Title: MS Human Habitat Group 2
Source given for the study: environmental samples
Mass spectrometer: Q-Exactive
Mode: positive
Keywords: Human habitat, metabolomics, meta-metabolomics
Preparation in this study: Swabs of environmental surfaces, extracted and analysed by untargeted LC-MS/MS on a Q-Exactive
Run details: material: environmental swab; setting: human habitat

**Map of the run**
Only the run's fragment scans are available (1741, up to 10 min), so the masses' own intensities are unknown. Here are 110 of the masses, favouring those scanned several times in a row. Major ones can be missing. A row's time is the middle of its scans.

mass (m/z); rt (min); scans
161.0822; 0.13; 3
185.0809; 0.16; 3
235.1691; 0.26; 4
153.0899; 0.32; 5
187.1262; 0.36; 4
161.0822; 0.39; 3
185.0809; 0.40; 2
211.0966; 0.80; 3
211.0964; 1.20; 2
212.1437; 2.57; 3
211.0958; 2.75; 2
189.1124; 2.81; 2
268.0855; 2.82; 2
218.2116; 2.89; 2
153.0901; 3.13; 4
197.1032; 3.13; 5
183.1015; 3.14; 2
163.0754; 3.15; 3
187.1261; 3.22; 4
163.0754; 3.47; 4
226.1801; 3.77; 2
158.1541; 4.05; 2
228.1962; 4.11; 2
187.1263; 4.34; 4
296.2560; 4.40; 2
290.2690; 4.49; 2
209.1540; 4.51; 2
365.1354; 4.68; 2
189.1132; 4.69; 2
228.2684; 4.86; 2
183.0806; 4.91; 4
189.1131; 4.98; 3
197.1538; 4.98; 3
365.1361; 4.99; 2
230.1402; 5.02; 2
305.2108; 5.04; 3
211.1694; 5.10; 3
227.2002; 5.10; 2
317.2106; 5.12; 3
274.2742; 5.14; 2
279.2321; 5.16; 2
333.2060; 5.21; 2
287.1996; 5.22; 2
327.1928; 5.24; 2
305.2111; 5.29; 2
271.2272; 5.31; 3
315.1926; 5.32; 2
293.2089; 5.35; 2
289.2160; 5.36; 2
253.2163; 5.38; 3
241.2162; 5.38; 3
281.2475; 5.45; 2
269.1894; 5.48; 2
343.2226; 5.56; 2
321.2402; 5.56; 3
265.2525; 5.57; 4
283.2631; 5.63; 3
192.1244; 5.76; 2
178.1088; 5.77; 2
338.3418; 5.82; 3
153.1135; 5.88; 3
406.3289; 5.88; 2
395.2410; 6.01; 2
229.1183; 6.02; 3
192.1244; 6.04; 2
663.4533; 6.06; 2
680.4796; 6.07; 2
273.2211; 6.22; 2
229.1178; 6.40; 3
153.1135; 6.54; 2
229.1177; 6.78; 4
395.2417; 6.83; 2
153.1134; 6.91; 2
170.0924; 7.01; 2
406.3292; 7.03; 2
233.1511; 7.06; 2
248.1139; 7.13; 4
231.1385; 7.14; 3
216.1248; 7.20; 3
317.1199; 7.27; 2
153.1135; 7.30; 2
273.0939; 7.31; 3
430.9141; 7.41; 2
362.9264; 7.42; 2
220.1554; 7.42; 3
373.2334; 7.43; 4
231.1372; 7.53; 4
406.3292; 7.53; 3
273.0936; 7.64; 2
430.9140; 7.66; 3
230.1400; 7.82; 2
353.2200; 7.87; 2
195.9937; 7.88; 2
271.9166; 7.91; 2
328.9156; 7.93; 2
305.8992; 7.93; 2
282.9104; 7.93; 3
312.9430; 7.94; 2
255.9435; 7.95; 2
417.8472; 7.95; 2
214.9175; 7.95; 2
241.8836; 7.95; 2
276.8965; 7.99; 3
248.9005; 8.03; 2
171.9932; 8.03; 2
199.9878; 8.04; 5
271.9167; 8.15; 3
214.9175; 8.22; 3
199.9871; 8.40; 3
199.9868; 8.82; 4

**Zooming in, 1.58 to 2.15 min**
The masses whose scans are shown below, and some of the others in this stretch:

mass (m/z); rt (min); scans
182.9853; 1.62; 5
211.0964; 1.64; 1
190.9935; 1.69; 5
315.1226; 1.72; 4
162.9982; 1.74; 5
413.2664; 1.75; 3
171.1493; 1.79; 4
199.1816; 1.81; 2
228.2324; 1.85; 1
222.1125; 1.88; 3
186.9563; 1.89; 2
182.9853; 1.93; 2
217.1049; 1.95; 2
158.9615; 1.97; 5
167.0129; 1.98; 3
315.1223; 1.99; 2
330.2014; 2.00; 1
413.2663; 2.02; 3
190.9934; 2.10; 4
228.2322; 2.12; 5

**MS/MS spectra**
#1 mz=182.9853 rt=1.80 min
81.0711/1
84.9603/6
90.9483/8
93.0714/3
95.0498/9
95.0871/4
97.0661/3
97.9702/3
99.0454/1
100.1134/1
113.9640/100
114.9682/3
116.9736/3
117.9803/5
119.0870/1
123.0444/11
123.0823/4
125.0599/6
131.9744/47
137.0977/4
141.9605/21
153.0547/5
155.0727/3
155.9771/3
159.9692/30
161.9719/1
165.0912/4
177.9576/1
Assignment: Reads as inorganic or metal-containing ion.

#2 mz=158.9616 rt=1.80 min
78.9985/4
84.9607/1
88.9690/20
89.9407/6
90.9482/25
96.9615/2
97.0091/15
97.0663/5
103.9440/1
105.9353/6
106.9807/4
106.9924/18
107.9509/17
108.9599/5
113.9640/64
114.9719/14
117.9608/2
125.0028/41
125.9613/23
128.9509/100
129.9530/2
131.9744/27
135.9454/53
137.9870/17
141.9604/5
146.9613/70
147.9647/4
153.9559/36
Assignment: Reads as salt cluster ion.

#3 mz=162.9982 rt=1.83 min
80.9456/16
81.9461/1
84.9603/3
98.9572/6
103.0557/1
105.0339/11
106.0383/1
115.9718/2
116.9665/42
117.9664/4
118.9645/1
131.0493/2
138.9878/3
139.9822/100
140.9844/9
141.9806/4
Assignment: Reads as inorganic or metal-containing ion.

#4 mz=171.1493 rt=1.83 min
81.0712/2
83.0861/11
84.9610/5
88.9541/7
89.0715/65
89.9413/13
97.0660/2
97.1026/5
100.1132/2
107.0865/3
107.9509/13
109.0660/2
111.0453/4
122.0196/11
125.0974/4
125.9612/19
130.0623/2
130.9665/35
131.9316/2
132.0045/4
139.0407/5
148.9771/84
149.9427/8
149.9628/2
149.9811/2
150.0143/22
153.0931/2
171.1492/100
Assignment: Tentative composition C9H19N2O+. The call may need more than this one scan. Much of the strong signal is not assigned to this ion.

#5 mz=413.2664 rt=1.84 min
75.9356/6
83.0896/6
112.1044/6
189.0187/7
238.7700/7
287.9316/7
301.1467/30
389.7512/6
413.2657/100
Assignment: Tentative composition C24H38NaO4+.

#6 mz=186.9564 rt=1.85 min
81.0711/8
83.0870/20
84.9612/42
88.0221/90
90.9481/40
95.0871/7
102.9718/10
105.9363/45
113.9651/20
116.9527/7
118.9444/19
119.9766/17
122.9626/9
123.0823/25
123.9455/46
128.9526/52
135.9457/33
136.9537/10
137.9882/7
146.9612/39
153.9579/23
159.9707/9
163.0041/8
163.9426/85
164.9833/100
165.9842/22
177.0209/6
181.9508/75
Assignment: Reads as inorganic or metal-containing ion.

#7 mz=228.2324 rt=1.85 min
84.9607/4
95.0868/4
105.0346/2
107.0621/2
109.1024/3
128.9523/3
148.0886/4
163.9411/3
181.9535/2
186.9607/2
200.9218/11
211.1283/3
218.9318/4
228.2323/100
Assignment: Reads as inorganic or metal-containing ion. A better scan would help confirm this.

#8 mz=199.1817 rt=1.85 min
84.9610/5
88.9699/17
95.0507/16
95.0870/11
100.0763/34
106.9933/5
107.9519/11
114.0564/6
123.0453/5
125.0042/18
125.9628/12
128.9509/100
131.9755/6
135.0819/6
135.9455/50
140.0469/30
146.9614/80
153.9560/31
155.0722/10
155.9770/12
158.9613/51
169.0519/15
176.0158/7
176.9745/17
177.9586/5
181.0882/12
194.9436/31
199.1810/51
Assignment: Low-mass fragments fit 100.0763 C5H10NO+.

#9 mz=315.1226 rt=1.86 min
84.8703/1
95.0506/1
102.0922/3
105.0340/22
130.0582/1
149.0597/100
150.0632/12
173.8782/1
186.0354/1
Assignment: Assigned ions: 149.0597 C9H9O2+, 105.0340 C7H5O+. [M+H]+ of C18H18O5; probably Diethylene glycol dibenzoate, O=C(OCCOCCOC(=O)c1ccccc1)c1ccccc1 or a near isomer.
Possible structures for C18H18O5 [M+H]+ (probability): Diethylene glycol dibenzoate, O=C(OCCOCCOC(=O)c1ccccc1)c1ccccc1: 42% | other: 58%

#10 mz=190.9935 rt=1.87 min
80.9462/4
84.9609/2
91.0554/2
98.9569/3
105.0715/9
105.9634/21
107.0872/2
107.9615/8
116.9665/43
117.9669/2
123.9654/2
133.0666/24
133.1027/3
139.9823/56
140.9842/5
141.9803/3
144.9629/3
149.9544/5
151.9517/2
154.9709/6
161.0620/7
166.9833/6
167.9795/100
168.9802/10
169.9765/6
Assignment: Reads as inorganic or metal-containing ion.

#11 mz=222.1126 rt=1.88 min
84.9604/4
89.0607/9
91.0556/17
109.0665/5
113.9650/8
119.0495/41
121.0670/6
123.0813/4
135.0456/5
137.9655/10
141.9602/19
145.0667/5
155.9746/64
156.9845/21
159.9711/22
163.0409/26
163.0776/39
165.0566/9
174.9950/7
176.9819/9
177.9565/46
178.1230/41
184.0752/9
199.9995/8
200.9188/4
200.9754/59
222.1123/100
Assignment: Losses from the precursor: CO2 to 178.1230, C3H9N to 163.0409. Assigned ions: 178.1230 C11H16NO+, 119.0495 C8H7O+. The ion is C12H16NO3+. Much of the strong signal is not assigned to this ion.

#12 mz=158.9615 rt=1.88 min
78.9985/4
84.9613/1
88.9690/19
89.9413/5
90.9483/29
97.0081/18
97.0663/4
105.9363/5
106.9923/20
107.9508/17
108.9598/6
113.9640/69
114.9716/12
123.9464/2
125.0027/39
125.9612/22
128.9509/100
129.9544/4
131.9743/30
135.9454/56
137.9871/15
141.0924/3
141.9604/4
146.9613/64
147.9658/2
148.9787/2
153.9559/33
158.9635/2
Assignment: Reads as salt cluster ion.

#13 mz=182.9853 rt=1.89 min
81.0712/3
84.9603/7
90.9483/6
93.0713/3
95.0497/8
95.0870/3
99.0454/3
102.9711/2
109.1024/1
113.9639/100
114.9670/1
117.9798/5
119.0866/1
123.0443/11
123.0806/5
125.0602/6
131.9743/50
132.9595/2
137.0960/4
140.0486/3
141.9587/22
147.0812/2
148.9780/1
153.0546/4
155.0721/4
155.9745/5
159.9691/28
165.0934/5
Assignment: Likely iron adduct ion: FeC5H7N2O2+. A better scan would help confirm this.

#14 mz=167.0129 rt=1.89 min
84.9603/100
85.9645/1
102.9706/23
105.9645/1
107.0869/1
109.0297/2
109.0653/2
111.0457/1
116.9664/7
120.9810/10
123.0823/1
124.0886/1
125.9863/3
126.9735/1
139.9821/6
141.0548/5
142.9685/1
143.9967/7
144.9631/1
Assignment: Reads as inorganic or metal-containing ion.

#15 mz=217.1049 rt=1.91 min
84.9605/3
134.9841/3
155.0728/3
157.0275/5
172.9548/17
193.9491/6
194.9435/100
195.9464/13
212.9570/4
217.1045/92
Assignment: Reads as inorganic or metal-containing ion.

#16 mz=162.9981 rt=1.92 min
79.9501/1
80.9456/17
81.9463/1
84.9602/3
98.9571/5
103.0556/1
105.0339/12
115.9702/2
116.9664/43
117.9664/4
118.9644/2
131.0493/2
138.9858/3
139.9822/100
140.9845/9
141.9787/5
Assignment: Reads as inorganic or metal-containing ion.

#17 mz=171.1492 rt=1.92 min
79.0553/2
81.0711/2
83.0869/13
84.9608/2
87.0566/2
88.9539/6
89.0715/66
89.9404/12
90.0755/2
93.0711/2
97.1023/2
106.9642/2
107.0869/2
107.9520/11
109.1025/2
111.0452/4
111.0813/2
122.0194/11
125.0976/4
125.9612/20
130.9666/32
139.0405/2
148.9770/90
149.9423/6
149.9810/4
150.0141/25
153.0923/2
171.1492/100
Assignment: Tentative composition C9H19N2O+. The call may need more than this one scan. Much of the strong signal is not assigned to this ion.

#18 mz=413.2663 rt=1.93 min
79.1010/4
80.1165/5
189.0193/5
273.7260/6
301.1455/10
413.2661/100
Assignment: Tentative composition C24H38NaO4+.

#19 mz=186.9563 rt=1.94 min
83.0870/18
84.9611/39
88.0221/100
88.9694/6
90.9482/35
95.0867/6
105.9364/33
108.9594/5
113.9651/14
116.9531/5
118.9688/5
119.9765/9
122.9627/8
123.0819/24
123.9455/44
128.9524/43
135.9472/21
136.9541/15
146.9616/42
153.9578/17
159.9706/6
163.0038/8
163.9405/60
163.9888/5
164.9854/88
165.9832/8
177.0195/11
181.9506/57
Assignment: Reads as inorganic or metal-containing ion.

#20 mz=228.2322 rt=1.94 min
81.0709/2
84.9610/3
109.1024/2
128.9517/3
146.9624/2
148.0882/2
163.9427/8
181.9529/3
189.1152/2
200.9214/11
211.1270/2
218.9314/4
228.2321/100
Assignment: Reads as inorganic or metal-containing ion.

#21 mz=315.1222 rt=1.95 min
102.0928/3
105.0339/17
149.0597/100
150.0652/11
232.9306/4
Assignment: Assigned product ions: 149.0597 C9H9O2+, 105.0339 C7H5O+. [M+H]+ of C18H18O5; probably Diethylene glycol dibenzoate, O=C(OCCOCCOC(=O)c1ccccc1)c1ccccc1 or a near isomer.
Possible structures for C18H18O5 [M+H]+ (probability): Diethylene glycol dibenzoate, O=C(OCCOCCOC(=O)c1ccccc1)c1ccccc1: 42% | other: 58%

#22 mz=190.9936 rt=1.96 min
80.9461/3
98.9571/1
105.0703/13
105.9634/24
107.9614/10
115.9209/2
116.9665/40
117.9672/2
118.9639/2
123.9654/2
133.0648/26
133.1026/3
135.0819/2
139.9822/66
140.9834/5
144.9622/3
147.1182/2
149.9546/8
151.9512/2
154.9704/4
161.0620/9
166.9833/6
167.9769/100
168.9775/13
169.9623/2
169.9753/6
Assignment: Reads as inorganic or metal-containing ion.

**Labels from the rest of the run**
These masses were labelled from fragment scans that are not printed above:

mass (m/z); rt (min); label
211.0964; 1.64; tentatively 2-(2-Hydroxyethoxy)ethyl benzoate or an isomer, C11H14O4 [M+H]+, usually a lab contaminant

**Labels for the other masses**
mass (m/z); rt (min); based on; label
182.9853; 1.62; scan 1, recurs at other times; probably an inorganic or metal-containing ion (perhaps background, or a peak's tail)
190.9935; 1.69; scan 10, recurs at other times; probably an inorganic or metal-containing ion (perhaps background, or a peak's tail)
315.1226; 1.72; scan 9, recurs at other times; likely Diethylene glycol dibenzoate or an isomer, C18H18O5 [M+H]+, usually a lab contaminant (perhaps background, or a peak's tail)
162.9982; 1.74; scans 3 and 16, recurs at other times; probably an inorganic or metal-containing ion (perhaps background, or a peak's tail)
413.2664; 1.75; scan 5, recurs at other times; tentatively C24H38NaO4+ (perhaps background, or a peak's tail)
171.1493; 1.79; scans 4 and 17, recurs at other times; tentatively C9H19N2O+ (the spectrum may be mixed) (perhaps background, or a peak's tail)
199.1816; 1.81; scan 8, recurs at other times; unknown (perhaps background, or a peak's tail)
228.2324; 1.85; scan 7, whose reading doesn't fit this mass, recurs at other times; unknown (perhaps background, or a peak's tail)
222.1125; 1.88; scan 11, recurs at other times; probably C12H16NO3+ (the spectrum may be mixed) (perhaps background, or a peak's tail)
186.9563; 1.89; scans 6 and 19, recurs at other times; probably an inorganic or metal-containing ion (perhaps background, or a peak's tail)
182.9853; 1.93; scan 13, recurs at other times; probably an iron adduct ion (perhaps background, or a peak's tail)
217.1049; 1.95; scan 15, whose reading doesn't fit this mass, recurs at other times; unknown (perhaps background, or a peak's tail)
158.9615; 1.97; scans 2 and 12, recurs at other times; probably a salt cluster ion (perhaps background, or a peak's tail)
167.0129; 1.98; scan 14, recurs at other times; probably an inorganic or metal-containing ion (perhaps background, or a peak's tail)
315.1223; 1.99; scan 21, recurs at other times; likely Diethylene glycol dibenzoate or an isomer, C18H18O5 [M+H]+, usually a lab contaminant (perhaps background, or a peak's tail)
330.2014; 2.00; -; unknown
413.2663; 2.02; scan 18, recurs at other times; tentatively C24H38NaO4+ (perhaps background, or a peak's tail)
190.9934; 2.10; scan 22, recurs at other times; probably an inorganic or metal-containing ion (perhaps background, or a peak's tail)
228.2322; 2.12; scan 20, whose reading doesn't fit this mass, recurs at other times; unknown (perhaps background, or a peak's tail)